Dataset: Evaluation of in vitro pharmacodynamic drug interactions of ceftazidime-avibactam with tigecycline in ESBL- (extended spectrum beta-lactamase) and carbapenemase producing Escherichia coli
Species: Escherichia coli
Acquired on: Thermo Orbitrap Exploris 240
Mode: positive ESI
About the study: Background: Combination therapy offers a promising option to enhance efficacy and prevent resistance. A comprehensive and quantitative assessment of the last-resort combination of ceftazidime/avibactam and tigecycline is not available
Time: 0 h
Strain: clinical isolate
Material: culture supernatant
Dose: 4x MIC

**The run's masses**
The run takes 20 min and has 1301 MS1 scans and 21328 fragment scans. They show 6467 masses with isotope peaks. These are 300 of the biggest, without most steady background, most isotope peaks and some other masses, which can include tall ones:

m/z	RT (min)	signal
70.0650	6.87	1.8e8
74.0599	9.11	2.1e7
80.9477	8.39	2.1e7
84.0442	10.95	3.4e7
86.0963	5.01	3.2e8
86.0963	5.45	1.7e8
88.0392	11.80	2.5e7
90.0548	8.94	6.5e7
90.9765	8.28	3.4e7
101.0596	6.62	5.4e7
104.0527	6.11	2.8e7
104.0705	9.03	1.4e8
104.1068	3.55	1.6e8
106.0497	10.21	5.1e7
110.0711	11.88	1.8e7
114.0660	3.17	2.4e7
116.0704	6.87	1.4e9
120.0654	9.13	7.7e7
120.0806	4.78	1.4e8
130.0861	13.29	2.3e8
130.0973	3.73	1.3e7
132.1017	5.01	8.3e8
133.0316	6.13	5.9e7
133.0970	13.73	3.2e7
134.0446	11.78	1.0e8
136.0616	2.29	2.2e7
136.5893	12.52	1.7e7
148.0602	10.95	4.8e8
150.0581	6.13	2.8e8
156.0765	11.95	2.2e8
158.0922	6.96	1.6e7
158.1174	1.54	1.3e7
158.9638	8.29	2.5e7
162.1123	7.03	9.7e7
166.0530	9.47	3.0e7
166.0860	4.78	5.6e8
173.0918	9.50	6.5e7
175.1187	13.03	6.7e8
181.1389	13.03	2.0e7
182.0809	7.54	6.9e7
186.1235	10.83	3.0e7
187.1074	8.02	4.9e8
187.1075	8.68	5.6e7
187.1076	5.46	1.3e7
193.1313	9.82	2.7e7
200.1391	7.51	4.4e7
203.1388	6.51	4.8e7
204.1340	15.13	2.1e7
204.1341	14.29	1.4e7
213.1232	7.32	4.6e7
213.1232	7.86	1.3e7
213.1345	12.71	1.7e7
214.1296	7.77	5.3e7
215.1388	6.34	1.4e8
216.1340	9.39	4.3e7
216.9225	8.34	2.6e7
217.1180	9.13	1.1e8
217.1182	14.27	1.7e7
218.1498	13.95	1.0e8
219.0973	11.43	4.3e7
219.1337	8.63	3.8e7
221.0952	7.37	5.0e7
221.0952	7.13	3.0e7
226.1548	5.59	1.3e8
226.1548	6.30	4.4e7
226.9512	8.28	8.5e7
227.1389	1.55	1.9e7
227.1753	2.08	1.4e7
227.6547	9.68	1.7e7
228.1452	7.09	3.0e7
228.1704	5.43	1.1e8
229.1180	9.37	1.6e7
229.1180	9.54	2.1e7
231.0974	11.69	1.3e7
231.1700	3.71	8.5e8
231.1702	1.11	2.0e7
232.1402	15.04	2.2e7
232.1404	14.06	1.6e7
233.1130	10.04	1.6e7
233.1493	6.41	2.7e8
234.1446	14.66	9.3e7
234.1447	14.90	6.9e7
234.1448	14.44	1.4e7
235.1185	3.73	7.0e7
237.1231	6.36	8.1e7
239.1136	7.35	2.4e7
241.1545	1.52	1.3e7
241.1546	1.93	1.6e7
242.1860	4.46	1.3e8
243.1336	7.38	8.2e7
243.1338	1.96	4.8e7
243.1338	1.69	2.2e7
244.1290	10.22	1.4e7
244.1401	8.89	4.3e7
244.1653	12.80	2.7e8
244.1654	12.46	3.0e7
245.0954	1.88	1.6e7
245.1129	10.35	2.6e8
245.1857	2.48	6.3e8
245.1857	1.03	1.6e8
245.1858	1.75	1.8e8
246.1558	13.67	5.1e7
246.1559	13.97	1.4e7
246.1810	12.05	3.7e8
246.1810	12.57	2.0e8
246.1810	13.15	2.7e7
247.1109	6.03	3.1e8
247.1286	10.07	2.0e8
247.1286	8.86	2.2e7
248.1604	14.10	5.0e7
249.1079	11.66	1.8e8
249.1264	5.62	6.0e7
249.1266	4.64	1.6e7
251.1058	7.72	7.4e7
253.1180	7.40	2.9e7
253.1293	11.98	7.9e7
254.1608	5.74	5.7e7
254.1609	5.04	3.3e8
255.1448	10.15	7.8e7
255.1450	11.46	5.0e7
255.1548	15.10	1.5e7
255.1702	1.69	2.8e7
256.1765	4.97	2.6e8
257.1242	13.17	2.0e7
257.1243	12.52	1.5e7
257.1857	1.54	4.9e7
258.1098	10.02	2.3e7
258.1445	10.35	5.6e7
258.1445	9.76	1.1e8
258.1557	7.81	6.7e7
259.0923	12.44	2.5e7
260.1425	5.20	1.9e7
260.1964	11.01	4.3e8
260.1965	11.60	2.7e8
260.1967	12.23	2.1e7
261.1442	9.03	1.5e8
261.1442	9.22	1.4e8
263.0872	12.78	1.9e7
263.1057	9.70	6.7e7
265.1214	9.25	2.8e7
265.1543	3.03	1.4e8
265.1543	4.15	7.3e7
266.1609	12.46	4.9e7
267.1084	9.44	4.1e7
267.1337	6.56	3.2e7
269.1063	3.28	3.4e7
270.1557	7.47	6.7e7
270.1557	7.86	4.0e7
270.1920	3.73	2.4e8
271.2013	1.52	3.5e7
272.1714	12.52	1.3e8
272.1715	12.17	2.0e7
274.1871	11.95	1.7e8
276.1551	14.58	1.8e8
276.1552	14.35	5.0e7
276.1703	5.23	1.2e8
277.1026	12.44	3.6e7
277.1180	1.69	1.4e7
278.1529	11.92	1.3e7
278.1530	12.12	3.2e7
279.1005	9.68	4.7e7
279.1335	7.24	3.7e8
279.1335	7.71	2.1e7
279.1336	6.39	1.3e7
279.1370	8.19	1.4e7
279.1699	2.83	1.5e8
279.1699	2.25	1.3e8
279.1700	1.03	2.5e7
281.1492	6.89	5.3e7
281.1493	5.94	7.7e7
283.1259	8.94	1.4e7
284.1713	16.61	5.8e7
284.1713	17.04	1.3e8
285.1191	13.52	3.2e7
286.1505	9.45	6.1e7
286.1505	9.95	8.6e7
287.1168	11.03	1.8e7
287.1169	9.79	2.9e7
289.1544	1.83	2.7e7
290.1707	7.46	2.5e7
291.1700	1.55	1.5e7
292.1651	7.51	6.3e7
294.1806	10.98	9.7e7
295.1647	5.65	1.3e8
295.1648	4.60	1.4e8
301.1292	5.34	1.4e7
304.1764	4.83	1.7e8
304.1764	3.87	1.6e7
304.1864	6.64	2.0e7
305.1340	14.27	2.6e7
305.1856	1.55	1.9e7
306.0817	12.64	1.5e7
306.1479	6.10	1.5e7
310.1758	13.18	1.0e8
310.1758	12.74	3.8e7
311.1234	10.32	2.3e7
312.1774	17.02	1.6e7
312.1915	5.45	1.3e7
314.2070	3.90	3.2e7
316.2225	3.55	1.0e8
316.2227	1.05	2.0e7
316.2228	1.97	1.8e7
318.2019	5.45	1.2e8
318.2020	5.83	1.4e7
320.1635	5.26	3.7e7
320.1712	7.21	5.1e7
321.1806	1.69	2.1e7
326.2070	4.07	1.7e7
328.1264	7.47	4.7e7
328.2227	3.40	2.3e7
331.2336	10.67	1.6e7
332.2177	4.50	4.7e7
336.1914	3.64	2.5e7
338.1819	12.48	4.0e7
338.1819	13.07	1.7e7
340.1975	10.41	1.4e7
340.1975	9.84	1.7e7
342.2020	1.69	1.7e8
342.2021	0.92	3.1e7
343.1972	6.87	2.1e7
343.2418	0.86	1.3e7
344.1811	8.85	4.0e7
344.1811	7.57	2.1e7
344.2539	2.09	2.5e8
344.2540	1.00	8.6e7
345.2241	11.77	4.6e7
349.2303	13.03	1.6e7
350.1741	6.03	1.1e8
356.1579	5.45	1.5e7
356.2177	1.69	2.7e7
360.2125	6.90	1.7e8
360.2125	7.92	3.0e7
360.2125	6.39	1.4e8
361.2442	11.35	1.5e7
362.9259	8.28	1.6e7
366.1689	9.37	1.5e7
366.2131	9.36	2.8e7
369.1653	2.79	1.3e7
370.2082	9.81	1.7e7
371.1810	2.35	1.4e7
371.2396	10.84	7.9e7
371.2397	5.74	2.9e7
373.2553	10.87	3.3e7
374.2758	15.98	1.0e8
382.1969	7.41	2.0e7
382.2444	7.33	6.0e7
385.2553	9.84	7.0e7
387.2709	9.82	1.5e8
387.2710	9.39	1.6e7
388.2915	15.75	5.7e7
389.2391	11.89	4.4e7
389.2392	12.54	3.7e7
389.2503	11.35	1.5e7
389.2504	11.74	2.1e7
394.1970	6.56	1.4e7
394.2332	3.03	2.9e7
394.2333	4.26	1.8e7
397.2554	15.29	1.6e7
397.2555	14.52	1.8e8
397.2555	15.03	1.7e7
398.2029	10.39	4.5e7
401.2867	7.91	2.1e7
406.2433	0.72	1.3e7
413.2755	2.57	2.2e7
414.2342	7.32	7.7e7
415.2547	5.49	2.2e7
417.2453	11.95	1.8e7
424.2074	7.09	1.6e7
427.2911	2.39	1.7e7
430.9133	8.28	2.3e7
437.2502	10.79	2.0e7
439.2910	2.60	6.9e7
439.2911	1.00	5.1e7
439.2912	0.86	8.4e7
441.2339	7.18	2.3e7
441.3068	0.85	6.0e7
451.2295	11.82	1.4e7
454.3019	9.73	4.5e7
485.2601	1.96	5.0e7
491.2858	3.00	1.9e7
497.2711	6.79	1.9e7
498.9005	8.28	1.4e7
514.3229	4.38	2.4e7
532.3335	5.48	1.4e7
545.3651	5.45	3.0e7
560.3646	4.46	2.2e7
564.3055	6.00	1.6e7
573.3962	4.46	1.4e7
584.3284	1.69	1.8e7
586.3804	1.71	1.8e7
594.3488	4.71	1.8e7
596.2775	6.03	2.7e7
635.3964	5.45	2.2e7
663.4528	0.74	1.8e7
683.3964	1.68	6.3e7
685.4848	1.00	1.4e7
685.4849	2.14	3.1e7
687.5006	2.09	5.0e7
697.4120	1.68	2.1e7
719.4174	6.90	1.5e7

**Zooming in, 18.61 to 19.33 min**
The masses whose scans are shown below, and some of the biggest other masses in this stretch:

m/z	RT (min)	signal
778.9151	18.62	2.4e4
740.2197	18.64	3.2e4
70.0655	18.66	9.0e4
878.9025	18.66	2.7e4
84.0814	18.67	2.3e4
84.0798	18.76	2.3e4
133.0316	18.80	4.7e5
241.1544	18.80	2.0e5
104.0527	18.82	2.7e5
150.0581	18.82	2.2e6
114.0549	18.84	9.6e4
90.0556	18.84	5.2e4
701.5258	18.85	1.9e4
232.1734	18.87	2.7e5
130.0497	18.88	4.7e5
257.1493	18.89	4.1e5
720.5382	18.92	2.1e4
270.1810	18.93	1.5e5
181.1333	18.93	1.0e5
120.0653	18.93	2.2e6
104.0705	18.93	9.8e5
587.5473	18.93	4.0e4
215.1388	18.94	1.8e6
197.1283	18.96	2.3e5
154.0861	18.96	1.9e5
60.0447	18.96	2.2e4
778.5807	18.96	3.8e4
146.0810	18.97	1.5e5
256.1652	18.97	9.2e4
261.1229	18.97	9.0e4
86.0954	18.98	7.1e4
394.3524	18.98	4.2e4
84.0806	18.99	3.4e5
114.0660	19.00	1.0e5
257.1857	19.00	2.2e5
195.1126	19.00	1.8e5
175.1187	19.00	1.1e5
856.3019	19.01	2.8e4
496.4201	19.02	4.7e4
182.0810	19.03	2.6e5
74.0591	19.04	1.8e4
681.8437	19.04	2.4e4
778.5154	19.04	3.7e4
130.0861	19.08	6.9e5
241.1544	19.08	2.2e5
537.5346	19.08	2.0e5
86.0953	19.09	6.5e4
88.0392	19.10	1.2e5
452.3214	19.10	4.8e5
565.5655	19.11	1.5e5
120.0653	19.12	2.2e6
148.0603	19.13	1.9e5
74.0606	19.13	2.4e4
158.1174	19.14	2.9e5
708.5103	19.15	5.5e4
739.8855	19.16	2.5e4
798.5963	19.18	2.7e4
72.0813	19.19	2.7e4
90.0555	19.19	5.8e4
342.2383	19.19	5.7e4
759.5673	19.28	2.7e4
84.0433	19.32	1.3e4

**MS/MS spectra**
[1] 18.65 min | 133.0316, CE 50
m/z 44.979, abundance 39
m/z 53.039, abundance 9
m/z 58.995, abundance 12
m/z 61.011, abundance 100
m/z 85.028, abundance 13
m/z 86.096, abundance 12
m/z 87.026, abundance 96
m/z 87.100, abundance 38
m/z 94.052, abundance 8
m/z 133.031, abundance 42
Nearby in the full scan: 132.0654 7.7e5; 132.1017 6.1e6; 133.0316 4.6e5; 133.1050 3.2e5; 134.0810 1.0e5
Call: Precursor ion composition C5H9O2S+; no structure assigned.
Peak assignments: 133.031 = C5H9O2S+ (precursor) | 87.026 = C4H7S+ (loss of CH2O2) | 85.028 = C4H5O2+ (loss of CH4S) | 61.011 = C2H5S+ (loss of C3H4O2) | 58.995 = C2H3S+ (loss of C3H6O2) | 53.039 = C4H5+ (loss of CH4O2S) | 44.979 = CHS+ (loss of C4H8O2)

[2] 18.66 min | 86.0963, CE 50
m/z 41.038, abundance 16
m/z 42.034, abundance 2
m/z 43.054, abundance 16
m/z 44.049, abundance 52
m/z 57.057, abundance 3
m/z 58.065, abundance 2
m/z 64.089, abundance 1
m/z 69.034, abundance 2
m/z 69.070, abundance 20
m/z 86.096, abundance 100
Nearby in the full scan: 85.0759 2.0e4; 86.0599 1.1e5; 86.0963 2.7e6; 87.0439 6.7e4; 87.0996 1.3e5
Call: Composition C5H12N+; not identified further. Possibly formed in the source. (p = 1.00).
Peak assignments: 86.096 = C5H12N+ (precursor) | 69.070 = C5H9+ (loss of NH3) | 44.049 = C2H6N+ (loss of C3H6) | 43.054 = C3H7+ (loss of C2H5N) | 42.034 = C2H4N+ (loss of C3H8) | 41.038 = C3H5+ (loss of C2H7N)

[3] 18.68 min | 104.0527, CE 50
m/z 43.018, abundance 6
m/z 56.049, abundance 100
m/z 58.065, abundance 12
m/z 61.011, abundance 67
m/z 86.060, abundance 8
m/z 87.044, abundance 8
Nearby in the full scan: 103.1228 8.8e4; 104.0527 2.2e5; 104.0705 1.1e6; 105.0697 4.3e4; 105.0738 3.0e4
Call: Likely formula C4H9NS ([M+H]+, ion C4H10NS+). (p = 0.94).
Ranked candidates for C4H9NS [M+H]+: 0.17 CSCCC=N (in silico) | 0.10 1-(methylsulfanylmethyl)aziridine, CSCN1CC1 | 0.05 N-(methylsulfanylmethyl)ethenamine, C=CNCSC | 0.68 none of these
Peak assignments: 61.011 = C2H5S+ (loss of C2H5N) | 58.065 = C3H8N+ (loss of CH2S) | 56.049 = C3H6N+ (loss of CH4S)

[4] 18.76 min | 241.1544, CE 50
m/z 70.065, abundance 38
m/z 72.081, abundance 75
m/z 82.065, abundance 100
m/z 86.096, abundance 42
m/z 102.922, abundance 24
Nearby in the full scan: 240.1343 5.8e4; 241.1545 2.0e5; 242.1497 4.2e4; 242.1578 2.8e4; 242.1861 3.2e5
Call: Composition C12H21N2O3+; not identified further. (p = 1.00). Class: Carboxylic acids and derivatives.
Peak assignments: 86.096 = C5H12N+ (loss of C7H9NO3) | 82.065 = C5H8N+ (loss of C7H13NO3) | 72.081 = C4H10N+ (loss of C8H11NO3) | 70.065 = C4H8N+ (loss of C8H13NO3)

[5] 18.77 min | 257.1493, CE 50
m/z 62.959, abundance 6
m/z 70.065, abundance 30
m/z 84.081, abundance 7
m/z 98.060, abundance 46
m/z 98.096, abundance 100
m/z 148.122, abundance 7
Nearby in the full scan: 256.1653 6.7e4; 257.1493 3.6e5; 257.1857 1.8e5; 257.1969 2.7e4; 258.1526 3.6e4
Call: Composition C12H21N2O4+; not identified further. (p = 0.99). Class: Carboxylic acids and derivatives.
Peak assignments: 98.096 = C6H12N+ (loss of C6H9NO4) | 98.060 = C5H8NO+ (loss of C7H13NO3) | 84.081 = C5H10N+ (loss of C7H11NO4) | 70.065 = C4H8N+ (loss of C8H13NO4)

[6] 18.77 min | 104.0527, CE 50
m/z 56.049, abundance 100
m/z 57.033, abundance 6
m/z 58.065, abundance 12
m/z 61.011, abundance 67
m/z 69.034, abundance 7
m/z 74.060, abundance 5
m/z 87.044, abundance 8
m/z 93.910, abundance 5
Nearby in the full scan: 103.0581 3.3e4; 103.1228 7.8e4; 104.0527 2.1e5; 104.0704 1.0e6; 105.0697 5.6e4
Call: Composition C4H10NS+; not identified further. Possibly formed in the source. (p = 1.00).
Peak assignments: 61.011 = C2H5S+ (loss of C2H5N) | 58.065 = C3H8N+ (loss of CH2S) | 56.049 = C3H6N+ (loss of CH4S)

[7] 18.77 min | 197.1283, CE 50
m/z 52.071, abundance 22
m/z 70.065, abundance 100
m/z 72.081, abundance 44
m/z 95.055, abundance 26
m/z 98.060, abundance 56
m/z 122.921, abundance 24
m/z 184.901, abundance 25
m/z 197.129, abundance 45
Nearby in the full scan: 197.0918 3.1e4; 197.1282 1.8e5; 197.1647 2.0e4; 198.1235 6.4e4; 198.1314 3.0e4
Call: Composition C10H17N2O2+; not identified further. (p = 0.97).
Ranked candidates for C10H18N2O3 [M+H-H2O]+: 0.13 Valylproline, CC(C)C(N)C(=O)N1CCCC1C(=O)O | 0.87 none of these
Peak assignments: 197.129 = C10H17N2O2+ (precursor) | 98.060 = C5H8NO+ (loss of C5H9NO) | 72.081 = C4H10N+ (loss of C6H7NO2) | 70.065 = C4H8N+ (loss of C6H9NO2)

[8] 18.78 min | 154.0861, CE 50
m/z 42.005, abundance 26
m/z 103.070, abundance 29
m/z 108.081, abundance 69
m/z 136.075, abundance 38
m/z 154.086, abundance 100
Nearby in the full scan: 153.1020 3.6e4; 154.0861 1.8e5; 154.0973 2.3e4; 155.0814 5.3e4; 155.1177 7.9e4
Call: Composition C8H12NO2+; not identified further. (p = 0.99).
Ranked candidates for C8H11NO2 [M+H]+: 0.15 2-methyl-3-(2-oxopyrrolidin-3-ylidene)propanal, CC(C=O)C=C1CCNC1=O | 0.85 none of these
Peak assignments: 154.086 = C8H12NO2+ (precursor) | 136.075 = C8H10NO+ (loss of H2O) | 108.081 = C7H10N+ (loss of CH2O2)

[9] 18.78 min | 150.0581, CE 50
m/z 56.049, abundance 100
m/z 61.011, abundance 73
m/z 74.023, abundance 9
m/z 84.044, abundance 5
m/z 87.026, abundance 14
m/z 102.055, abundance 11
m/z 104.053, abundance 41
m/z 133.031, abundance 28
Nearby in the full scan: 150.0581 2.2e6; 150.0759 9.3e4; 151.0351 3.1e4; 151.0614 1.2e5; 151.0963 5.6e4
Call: [M+H]+ of Methionine (C5H11NO2S); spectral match. CSCCC(N)C(=O)O. Compound class: Organic acids and derivatives > Carboxylic acids and derivatives.
Peak assignments: 133.031 = C5H9O2S+ (loss of NH3) | 104.053 = C4H10NS+ (loss of CH2O2) | 102.055 = C4H8NO2+ (loss of CH4S) | 87.026 = C4H7S+ (loss of CH5NO2) | 84.044 = C4H6NO+ | 74.023 = C2H4NO2+ (loss of C3H8S) | 61.011 = C2H5S+ (loss of C3H7NO2) | 56.049 = C3H6N+ (loss of C2H6O2S)

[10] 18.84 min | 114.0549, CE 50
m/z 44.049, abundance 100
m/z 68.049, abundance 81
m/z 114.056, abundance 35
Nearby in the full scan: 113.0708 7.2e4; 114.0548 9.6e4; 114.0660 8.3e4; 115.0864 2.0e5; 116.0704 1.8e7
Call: Composition C5H8NO2+; not identified further. (p = 0.99). Class: Carboxylic acids and derivatives.
Ranked candidates for C5H7NO2 [M+H]+: 0.09 1-Pyrroline-5-carboxylic acid, O=C(O)C1CCC=N1 | 0.04 Propargylglycine, C#CCC(N)C(=O)O | 0.03 Acetic acid, 2-(prop-2-ynylamino)-, C#CCNCC(=O)O | 0.84 none of these
Peak assignments: 114.056 = C5H8NO2+ (precursor) | 68.049 = C4H6N+ (loss of CH2O2) | 44.049 = C2H6N+ (loss of C3H2O2)

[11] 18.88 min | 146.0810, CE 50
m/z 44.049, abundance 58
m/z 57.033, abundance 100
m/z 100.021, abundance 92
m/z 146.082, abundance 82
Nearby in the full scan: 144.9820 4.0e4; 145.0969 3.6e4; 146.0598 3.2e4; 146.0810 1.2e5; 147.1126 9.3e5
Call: Composition C6H12NO3+; not identified further. (p = 0.93).
Peak assignments: 146.082 = C6H12NO3+ (precursor) | 57.033 = C3H5O+ (loss of C3H7NO2) | 44.049 = C2H6N+ (loss of C4H6O3)

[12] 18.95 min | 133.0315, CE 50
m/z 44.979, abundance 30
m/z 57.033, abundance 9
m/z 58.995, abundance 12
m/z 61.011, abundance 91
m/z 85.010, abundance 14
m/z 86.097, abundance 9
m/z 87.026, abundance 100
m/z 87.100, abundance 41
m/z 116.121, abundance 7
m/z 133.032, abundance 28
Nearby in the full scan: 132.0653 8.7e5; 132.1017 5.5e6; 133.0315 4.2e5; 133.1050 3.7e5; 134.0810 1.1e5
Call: Likely formula C5H8O2S ([M+H]+, ion C5H9O2S+). (p = 0.72) The spectrum may be mixed.
Ranked candidates for C5H8O2S [M+H]+: 0.19 3-methylsulfanyloxolan-2-one, CSC1CCOC1=O | 0.81 none of these
Peak assignments: 133.032 = C5H9O2S+ (precursor) | 87.026 = C4H7S+ (loss of CH2O2) | 85.010 = C4H5S+ (loss of CH4O2) | 61.011 = C2H5S+ (loss of C3H4O2) | 58.995 = C2H3S+ (loss of C3H6O2) | 57.033 = C3H5O+ (loss of C2H4OS) | 44.979 = CHS+ (loss of C4H8O2)

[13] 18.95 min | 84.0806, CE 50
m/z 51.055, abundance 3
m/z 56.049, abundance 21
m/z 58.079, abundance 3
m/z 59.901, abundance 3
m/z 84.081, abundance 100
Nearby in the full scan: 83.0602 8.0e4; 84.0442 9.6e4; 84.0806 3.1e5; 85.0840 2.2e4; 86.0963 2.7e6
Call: Likely formula C5H9N ([M+H]+, ion C5H10N+). (p = 0.83).
Ranked candidates for C5H9N [M+H]+: 0.16 2-Methylbutyronitrile, CCC(C)C#N | 0.84 none of these
Peak assignments: 84.081 = C5H10N+ (precursor) | 56.049 = C3H6N+ (loss of C2H4)

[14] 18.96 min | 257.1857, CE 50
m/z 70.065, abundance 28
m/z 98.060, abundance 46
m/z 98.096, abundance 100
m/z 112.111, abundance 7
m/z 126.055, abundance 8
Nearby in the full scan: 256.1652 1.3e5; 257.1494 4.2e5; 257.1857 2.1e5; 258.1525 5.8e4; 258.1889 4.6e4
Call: Best ion formula, uncertain: C13H25N2O3+. (p = 0.83) The spectrum may be mixed.
Peak assignments: 126.055 = C6H8NO2+ (loss of C7H17NO) | 112.111 = C7H14N+ (loss of C6H11NO3) | 98.096 = C6H12N+ (loss of C7H13NO3) | 98.060 = C5H8NO+ (loss of C8H17NO2) | 70.065 = C4H8N+ (loss of C9H17NO3)

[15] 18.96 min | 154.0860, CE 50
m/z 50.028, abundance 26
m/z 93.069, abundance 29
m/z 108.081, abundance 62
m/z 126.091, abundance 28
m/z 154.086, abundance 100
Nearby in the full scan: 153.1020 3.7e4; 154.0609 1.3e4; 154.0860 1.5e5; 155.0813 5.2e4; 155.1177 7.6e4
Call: Likely formula C8H11NO2 ([M+H]+, ion C8H12NO2+). (p = 0.78).
Ranked candidates for C8H11NO2 [M+H]+: 0.15 5-ethenyl-2-azabicyclo[3.1.0]hexane-3-carboxylic acid, C=CC12CC(C(=O)O)NC1C2 | 0.04 4-ethenyl-2-azabicyclo[2.1.1]hexane-1-carboxylic acid, C=CC12CNC(C(=O)O)(C1)C2 | 0.03 6-amino-4-oxatricyclo[4.2.1.03,7]nonan-5-one, NC12CC3CC(OC1=O)C2C3 | 0.78 none of these
Peak assignments: 154.086 = C8H12NO2+ (precursor) | 126.091 = C7H12NO+ (loss of CO) | 108.081 = C7H10N+ (loss of CH2O2) | 93.069 = C7H9+ (loss of CH3NO2)

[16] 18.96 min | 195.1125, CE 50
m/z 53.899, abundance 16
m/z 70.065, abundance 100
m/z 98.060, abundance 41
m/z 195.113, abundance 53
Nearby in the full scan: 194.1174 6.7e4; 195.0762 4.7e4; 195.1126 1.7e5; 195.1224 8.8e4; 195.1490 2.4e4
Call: Likely formula C10H14N2O2 ([M+H]+, ion C10H15N2O2+). (p = 0.82) The spectrum may be mixed.
Ranked candidates for C10H14N2O2 [M+H]+: 0.37 O=C1C2CCCN2C(=O)C2CCCN12 | 0.63 none of these
Peak assignments: 195.113 = C10H15N2O2+ (precursor) | 98.060 = C5H8NO+ (loss of C5H7NO) | 70.065 = C4H8N+ (loss of C6H7NO2)

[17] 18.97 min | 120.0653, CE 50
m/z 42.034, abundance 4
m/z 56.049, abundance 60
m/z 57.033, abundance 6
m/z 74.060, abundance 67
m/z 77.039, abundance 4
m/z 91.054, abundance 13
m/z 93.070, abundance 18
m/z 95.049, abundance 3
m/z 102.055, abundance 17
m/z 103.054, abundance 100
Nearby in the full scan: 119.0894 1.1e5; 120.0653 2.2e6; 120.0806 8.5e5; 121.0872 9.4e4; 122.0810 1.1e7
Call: Composition C4H10NO3+; not identified further. (p = 1.00). Class: Carboxylic acids and derivatives.
Peak assignments: 102.055 = C4H8NO2+ (loss of H2O) | 74.060 = C3H8NO+ (loss of CH2O2) | 57.033 = C3H5O+ (loss of CH5NO2) | 56.049 = C3H6N+ (loss of CH2O2 + H2O)

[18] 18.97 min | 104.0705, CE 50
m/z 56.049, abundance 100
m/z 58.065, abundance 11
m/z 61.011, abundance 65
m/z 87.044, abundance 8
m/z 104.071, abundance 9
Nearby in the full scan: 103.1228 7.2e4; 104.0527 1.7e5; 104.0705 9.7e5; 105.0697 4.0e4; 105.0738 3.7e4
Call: Likely formula C4H9NO2 ([M+H]+, ion C4H10NO2+). (p = 0.86).
Ranked candidates for C4H9NO2 [M+H]+: 0.11 (3-aminooxetan-3-yl)methanol, NC1(CO)COC1 | 0.89 none of these
Peak assignments: 104.071 = C4H10NO2+ (precursor) | 87.044 = C4H7O2+ (loss of NH3) | 58.065 = C3H8N+ (loss of CH2O2) | 56.049 = C3H6N+ (loss of CH4O2)

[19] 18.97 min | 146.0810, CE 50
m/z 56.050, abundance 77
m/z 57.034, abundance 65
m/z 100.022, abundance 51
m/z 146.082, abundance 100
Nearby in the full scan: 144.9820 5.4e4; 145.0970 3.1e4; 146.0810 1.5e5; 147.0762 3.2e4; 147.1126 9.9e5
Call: Likely formula C6H11NO3 ([M+H]+, ion C6H12NO3+). (p = 0.72).
Peak assignments: 146.082 = C6H12NO3+ (precursor) | 57.034 = C3H5O+ (loss of C3H7NO2) | 56.050 = C3H6N+ (loss of C3H6O3)

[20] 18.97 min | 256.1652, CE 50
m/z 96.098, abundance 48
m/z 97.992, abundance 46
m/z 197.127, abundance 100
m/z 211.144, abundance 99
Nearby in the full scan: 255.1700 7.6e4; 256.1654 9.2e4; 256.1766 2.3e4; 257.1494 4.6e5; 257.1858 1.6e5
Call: Composition C12H22N3O3+; not identified further. This scan alone may not settle the call.

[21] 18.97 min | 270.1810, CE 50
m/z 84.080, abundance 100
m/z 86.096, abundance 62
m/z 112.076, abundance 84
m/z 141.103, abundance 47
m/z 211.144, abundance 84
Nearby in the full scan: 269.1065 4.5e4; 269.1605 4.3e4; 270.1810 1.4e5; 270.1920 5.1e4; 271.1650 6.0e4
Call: Best ion formula, uncertain: C13H24N3O3+. (p = 0.69).
Peak assignments: 211.144 = C11H19N2O2+ (loss of C2H5NO) | 141.103 = C7H13N2O+ (loss of C6H11NO2) | 112.076 = C6H10NO+ (loss of C7H14N2O2) | 86.096 = C5H12N+ (loss of C8H12N2O3) | 84.080 = C5H10N+ (loss of C8H14N2O3)

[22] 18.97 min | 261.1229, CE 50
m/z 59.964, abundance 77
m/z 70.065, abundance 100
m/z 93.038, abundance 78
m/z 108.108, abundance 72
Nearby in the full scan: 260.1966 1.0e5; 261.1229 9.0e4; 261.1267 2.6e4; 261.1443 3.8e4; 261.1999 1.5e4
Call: Best ion formula, uncertain: C14H17N2O3+. Much of the strong signal is not assigned to this ion. The spectrum may be mixed.

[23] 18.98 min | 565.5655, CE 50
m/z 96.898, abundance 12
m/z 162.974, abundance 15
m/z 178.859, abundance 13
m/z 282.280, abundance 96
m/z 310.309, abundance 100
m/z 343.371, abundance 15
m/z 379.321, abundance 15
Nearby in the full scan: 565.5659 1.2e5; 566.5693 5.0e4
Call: Composition C36H73N2O2+; not identified further. This scan alone may not settle the call.

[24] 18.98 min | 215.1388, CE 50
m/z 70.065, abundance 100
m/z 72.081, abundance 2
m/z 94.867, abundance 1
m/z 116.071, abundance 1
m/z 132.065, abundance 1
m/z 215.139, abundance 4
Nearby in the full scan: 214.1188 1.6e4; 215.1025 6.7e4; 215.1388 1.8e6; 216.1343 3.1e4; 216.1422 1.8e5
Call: Likely H-Pro-Val-OH, CC(C)C(NC(=O)C1CCCN1)C(=O)O or a close isomer (C10H18N2O3, [M+H]+). (p = 0.78). Class: Carboxylic acids and derivatives.
Peak assignments: 215.139 = C10H19N2O3+ (precursor) | 70.065 = C4H8N+ (loss of C6H11NO3)

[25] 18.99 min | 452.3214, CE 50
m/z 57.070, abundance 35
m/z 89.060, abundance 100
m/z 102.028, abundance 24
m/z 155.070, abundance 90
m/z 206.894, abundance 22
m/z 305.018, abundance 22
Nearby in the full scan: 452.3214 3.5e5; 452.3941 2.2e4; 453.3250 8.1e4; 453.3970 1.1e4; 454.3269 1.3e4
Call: Tentatively Bis[2-(2-butoxyethoxy)ethyl] hexandioate, CCCCOCCOCCOC(=O)CCCCC(=O)OCCOCCOCCCC or a related isomer (C22H42O8, [M+NH4]+). (p = 0.58).
Ranked candidates for C22H42O8 [M+NH4]+: 0.37 Bis[2-(2-butoxyethoxy)ethyl] hexandioate, CCCCOCCOCCOC(=O)CCCCC(=O)OCCOCCOCCCC | 0.63 none of these
Peak assignments: 155.070 = C8H11O3+ | 89.060 = C4H9O2+ | 57.070 = C4H9+

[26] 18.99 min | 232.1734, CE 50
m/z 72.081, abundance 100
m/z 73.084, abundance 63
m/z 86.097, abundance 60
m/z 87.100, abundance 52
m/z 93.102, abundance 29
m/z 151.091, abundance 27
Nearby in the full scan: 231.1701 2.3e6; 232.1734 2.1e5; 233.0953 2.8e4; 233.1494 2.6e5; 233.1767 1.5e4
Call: Composition C11H23N2O3+; not identified further. The selected precursor is its M+1 isotope peak.

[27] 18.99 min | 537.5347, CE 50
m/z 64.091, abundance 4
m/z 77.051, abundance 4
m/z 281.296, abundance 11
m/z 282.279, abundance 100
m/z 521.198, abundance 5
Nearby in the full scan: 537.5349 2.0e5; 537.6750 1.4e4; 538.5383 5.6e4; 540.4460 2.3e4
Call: Composition C34H69N2O2+; not identified further. (p = 0.99). Class: Fatty Acyls.
Ranked candidates for C34H68N2O2 [M+H]+: 0.44 N-[2-(hexadecanoylamino)ethyl]hexadecanamide, CCCCCCCCCCCCCCCC(=O)NCCNC(=O)CCCCCCCCCCCCCCC | 0.07 2-hexyl-N-[2-(2-hexyldecanoylamino)ethyl]decanamide, CCCCCCCCC(CCCCCC)C(=O)NCCNC(=O)C(CCCCCC)CCCCCCCC | 0.49 none of these
Peak assignments: 282.279 = C18H36NO+

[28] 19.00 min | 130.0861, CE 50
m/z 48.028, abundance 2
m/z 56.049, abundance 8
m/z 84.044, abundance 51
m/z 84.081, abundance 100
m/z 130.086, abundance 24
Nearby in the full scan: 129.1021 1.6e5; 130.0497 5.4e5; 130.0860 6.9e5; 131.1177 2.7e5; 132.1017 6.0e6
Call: [M+H]+ of C6H11NO2; best candidate, uncertain: Pipecolic acid, O=C(O)C1CCCCN1. (p = 0.70). Class: Carboxylic acids and derivatives.
Ranked candidates for C6H11NO2 [M+H]+: 0.70 Pipecolic acid, O=C(O)C1CCCCN1 | 0.30 none of these
Peak assignments: 130.086 = C6H12NO2+ (precursor) | 84.081 = C5H10N+ (loss of CH2O2) | 84.044 = C4H6NO+ (loss of C2H6O) | 56.049 = C3H6N+ (loss of C3H6O2)

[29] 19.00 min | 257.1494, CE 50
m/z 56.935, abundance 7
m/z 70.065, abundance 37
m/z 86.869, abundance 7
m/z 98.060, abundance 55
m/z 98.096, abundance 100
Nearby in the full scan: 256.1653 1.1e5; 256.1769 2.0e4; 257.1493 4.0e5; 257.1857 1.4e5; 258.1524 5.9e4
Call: Likely formula C12H20N2O4 ([M+H]+, ion C12H21N2O4+). (p = 0.74). Class: Carboxylic acids and derivatives.
Ranked candidates for C12H20N2O4 [M+H]+: 0.10 CCC(C)C(NC(=O)CN1CCCC1=O)C(=O)O | 0.06 CC(C)CC(NC(=O)C1CCCN1C=O)C(=O)O (in silico) | 0.05 CCC(C)C(NC(=O)C1CCCN1C=O)C(=O)O (in silico) | 0.03 CC(C)CC(NC(=O)CN1CCCC1=O)C(=O)O | 0.76 none of these
Peak assignments: 98.096 = C6H12N+ (loss of C6H9NO4) | 98.060 = C5H8NO+ (loss of C7H13NO3) | 70.065 = C4H8N+ (loss of C8H13NO4)

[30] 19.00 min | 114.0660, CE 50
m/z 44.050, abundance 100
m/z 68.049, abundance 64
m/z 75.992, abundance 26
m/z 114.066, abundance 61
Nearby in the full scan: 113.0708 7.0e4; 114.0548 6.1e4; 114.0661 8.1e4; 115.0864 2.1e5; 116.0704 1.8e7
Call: Likely formula C4H7N3O ([M+H]+, ion C4H8N3O+). (p = 0.88).
Ranked candidates for C4H7N3O [M+H]+: 0.34 Creatinine, CN1CC(=O)NC1=N | 0.66 none of these
Peak assignments: 114.066 = C4H8N3O+ (precursor) | 44.050 = C2H6N+ (loss of C2H2N2O)

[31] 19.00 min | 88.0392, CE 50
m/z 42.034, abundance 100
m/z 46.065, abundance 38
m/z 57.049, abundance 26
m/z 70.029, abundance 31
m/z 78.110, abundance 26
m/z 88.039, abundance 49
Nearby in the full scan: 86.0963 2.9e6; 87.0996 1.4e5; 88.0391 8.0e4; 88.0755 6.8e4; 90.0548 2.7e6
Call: Likely formula C3H5NO2 ([M+H]+, ion C3H6NO2+). (p = 0.84) The spectrum may be mixed.
Ranked candidates for C3H5NO2 [M+H]+: 0.28 Dehydroalanine, C=C(N)C(=O)O | 0.72 none of these
Peak assignments: 88.039 = C3H6NO2+ (precursor) | 70.029 = C3H4NO+ (loss of H2O) | 42.034 = C2H4N+ (loss of CH2O2)

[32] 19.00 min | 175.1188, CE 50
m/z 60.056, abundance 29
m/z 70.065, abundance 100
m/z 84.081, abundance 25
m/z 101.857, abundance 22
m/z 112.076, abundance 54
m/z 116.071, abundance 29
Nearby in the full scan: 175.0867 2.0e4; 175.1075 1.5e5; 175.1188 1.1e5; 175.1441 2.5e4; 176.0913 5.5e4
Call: [M+H]+ of C6H14N4O2; best candidate, uncertain: Arginine, NC(N)=NCCCC(N)C(=O)O. (p = 0.70) Class: Carboxylic acids and derivatives. This scan alone may not settle the call. The spectrum may be mixed.
Ranked candidates for C6H14N4O2 [M+H]+: 0.70 Arginine, NC(N)=NCCCC(N)C(=O)O | 0.30 none of these
Peak assignments: 116.071 = C5H10NO2+ (loss of CH5N3) | 84.081 = C5H10N+ (loss of CH5N3O2) | 70.065 = C4H8N+ (loss of C2H7N3O2)

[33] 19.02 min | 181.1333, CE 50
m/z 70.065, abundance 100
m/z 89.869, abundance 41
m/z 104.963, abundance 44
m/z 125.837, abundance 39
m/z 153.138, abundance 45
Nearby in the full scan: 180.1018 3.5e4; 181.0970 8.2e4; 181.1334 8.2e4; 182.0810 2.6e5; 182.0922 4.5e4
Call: Likely formula C10H16N2O ([M+H]+, ion C10H17N2O+). (p = 0.78) The spectrum may be mixed.
Ranked candidates for C10H16N2O [M+H]+: 0.10 2-(3,4-dihydro-2H-pyrrol-4-yl)piperidine-1-carbaldehyde, O=CN1CCCCC1C1C=NCC1 | 0.08 Smipine, O=CN1CCCCC1C1=NCCC1 | 0.82 none of these
Peak assignments: 153.138 = C9H17N2+ (loss of CO) | 70.065 = C4H8N+ (loss of C6H9NO)

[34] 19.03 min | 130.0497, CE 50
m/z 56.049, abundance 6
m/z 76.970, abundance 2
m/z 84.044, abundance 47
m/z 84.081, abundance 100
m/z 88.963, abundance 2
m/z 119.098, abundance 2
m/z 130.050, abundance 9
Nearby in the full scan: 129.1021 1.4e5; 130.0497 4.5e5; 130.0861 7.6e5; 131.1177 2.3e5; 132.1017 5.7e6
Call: Composition C5H8NO3+; not identified further. Much of the strong signal is not assigned to this ion. The spectrum may be mixed.

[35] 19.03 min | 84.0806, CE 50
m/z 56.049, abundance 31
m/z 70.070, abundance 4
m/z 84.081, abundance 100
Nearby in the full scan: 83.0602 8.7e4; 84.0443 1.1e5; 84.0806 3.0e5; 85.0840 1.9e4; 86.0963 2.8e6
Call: Composition C5H10N+; not identified further. This scan alone may not settle the call. (p = 0.98).
Ranked candidates for C5H9N [M+H]+: 0.11 Pentanenitrile, CCCCC#N | 0.04 2-Methylbutyronitrile, CCC(C)C#N | 0.85 none of these
Peak assignments: 84.081 = C5H10N+ (precursor) | 56.049 = C3H6N+ (loss of C2H4)

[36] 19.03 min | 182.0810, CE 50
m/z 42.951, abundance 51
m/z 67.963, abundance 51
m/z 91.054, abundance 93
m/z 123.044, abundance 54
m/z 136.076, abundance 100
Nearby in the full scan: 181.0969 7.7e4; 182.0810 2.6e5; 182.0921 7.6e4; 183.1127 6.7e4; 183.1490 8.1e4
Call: Likely formula C9H11NO3 ([M+H]+, ion C9H12NO3+). (p = 0.85).
Ranked candidates for C9H11NO3 [M+H]+: 0.37 Tyrosine, NC(Cc1ccc(O)cc1)C(=O)O | 0.05 3-Hydroxyphenylalanine, NC(Cc1cccc(O)c1)C(=O)O | 0.58 none of these
Peak assignments: 136.076 = C8H10NO+ (loss of CH2O2) | 123.044 = C7H7O2+ (loss of C2H5NO) | 91.054 = C7H7+ (loss of C2H5NO3)

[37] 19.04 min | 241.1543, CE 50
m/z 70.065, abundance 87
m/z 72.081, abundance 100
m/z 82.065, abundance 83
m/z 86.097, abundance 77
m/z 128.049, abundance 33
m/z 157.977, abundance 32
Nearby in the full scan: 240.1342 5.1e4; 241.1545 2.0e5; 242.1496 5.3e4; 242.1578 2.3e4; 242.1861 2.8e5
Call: Likely formula C12H20N2O3 ([M+H]+, ion C12H21N2O3+). (p = 0.85). Class: Carboxylic acids and derivatives.
Peak assignments: 128.049 = C9H6N+ | 86.097 = C5H12N+ (loss of C7H9NO3) | 82.065 = C5H8N+ (loss of C7H13NO3) | 72.081 = C4H10N+ (loss of C8H11NO3) | 70.065 = C4H8N+ (loss of C8H13NO3)

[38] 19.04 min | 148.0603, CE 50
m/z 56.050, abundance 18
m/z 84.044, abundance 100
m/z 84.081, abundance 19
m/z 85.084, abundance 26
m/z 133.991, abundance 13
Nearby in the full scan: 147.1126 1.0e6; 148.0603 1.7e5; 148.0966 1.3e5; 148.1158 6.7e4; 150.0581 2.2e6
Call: Tentatively glutamic acid, NC(CCC(=O)O)C(=O)O or a related isomer (C5H9NO4, [M+H]+). (p = 0.53) Class: Carboxylic acids and derivatives. The spectrum may be mixed.
Ranked candidates for C5H9NO4 [M+H]+: 0.48 glutamic acid, NC(CCC(=O)O)C(=O)O | 0.06 4-Hydroxyglutamate semialdehyde, NC(CC(O)C=O)C(=O)O | 0.46 none of these
Peak assignments: 84.044 = C4H6NO+ (loss of CH2O2 + H2O) | 56.050 = C3H6N+ (loss of C2H4O4)

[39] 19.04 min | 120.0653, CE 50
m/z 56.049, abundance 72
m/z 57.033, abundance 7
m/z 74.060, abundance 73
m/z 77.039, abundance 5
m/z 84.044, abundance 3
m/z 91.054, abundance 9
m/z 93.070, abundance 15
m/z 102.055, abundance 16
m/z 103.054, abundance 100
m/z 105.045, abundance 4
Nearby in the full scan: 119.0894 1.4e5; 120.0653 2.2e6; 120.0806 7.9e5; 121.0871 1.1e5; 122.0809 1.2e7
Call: Composition C4H10NO3+; not identified further. (p = 1.00). Class: Carboxylic acids and derivatives.
Peak assignments: 102.055 = C4H8NO2+ (loss of H2O) | 74.060 = C3H8NO+ (loss of CH2O2) | 57.033 = C3H5O+ (loss of CH5NO2) | 56.049 = C3H6N+ (loss of CH2O2 + H2O)

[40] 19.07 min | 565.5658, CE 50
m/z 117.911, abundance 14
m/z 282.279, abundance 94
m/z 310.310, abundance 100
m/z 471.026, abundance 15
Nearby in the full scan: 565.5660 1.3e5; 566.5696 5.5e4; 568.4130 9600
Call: Composition C36H73N2O2+; not identified further. (p = 0.91).
Ranked candidates for C36H72N2O2 [M+H]+: 0.37 N-[2-(hexadecanoylamino)ethyl]octadecanamide, CCCCCCCCCCCCCCCCCC(=O)NCCNC(=O)CCCCCCCCCCCCCCC | 0.04 N-[4-(hexadecanoylamino)butyl]hexadecanamide, CCCCCCCCCCCCCCCC(=O)NCCCCNC(=O)CCCCCCCCCCCCCCC | 0.59 none of these
Peak assignments: 310.310 = C20H40NO+ | 282.279 = C18H36NO+

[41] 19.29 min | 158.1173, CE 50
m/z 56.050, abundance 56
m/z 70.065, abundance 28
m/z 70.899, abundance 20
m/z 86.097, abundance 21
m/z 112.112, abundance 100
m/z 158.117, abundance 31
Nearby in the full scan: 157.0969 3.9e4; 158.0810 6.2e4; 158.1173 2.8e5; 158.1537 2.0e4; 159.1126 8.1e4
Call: Likely formula C8H15NO2 ([M+H]+, ion C8H16NO2+). (p = 0.83). Class: Carboxylic acids and derivatives.
Peak assignments: 158.117 = C8H16NO2+ (precursor) | 112.112 = C7H14N+ (loss of CH2O2) | 86.097 = C5H12N+ (loss of C3H4O2) | 70.065 = C4H8N+ (loss of C4H8O2) | 56.050 = C3H6N+ (loss of C5H10O2)

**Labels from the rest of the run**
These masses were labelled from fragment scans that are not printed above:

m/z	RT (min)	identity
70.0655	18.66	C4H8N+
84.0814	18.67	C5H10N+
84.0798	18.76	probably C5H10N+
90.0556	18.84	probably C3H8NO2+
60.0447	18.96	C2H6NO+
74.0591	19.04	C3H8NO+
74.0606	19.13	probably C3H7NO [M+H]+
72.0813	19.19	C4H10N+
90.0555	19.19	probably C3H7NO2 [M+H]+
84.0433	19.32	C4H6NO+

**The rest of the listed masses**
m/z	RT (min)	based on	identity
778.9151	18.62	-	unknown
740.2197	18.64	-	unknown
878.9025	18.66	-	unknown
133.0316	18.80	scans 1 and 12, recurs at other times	probably C5H8O2S [M+H]+ (the spectrum may be mixed) (perhaps background, or a peak's tail)
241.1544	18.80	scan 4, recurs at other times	C12H21N2O3+ (perhaps background, or a peak's tail)
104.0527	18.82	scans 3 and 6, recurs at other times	probably C4H9NS [M+H]+ (perhaps background, or a peak's tail)
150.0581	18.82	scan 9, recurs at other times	putatively Methionine, C5H11NO2S [M+H]+ (perhaps background, or a peak's tail)
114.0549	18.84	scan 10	C5H8NO2+
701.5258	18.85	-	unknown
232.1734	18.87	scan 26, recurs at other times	perhaps an isotope peak of C11H23N2O3+ (perhaps background, or a peak's tail)
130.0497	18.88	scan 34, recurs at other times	probably C5H8NO3+ (the spectrum may be mixed) (perhaps background, or a peak's tail)
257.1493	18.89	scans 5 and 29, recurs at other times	probably C12H20N2O4 [M+H]+ (perhaps background, or a peak's tail)
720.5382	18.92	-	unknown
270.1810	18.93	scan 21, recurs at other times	tentatively C13H24N3O3+ (perhaps background, or a peak's tail)
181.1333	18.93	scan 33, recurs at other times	probably C10H16N2O [M+H]+ (the spectrum may be mixed) (perhaps background, or a peak's tail)
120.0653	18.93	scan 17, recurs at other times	C4H10NO3+ (perhaps background, or a peak's tail)
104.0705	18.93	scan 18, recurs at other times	probably C4H9NO2 [M+H]+ (perhaps background, or a peak's tail)
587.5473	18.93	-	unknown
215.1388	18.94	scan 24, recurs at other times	likely H-Pro-Val-OH or an isomer, C10H18N2O3 [M+H]+ (perhaps background, or a peak's tail)
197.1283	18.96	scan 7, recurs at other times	C10H17N2O2+ (perhaps background, or a peak's tail)
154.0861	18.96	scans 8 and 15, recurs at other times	probably C8H11NO2 [M+H]+ (perhaps background, or a peak's tail)
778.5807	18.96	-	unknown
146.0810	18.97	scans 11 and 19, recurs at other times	probably C6H11NO3 [M+H]+ (perhaps background, or a peak's tail)
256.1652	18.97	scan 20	probably C12H22N3O3+
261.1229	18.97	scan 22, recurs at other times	tentatively C14H17N2O3+ (the spectrum may be mixed) (perhaps background, or a peak's tail)
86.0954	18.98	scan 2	C5H12N+
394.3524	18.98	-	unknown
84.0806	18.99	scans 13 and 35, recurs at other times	probably C5H9N [M+H]+ (perhaps background, or a peak's tail)
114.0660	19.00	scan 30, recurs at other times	probably C4H7N3O [M+H]+ (perhaps background, or a peak's tail)
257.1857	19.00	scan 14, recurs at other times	tentatively C13H25N2O3+ (the spectrum may be mixed) (perhaps background, or a peak's tail)
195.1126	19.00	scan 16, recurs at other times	probably C10H14N2O2 [M+H]+ (the spectrum may be mixed) (perhaps background, or a peak's tail)
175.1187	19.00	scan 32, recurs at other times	tentatively Arginine, C6H14N4O2 [M+H]+ (the spectrum may be mixed) (perhaps background, or a peak's tail)
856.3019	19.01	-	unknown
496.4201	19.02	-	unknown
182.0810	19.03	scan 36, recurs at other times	probably C9H11NO3 [M+H]+ (perhaps background, or a peak's tail)
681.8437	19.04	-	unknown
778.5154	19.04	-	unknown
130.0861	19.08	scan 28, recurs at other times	tentatively Pipecolic acid, C6H11NO2 [M+H]+ (perhaps background, or a peak's tail)
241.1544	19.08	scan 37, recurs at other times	probably C12H20N2O3 [M+H]+ (perhaps background, or a peak's tail)
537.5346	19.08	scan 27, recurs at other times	C34H69N2O2+ (perhaps background, or a peak's tail)
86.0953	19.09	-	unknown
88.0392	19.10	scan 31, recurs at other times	probably C3H5NO2 [M+H]+ (the spectrum may be mixed) (perhaps background, or a peak's tail)
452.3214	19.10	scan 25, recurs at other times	tentatively Bis[2-(2-butoxyethoxy)ethyl] hexandioate or an isomer, C22H42O8 [M+NH4]+, usually a lab contaminant (perhaps background, or a peak's tail)
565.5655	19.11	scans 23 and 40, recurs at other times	probably C36H73N2O2+ (perhaps background, or a peak's tail)
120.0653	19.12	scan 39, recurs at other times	C4H10NO3+ (perhaps background, or a peak's tail)
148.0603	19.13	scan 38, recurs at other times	tentatively glutamic acid or an isomer, C5H9NO4 [M+H]+ (the spectrum may be mixed) (perhaps background, or a peak's tail)
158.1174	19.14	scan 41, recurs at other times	probably C8H15NO2 [M+H]+ (perhaps background, or a peak's tail)
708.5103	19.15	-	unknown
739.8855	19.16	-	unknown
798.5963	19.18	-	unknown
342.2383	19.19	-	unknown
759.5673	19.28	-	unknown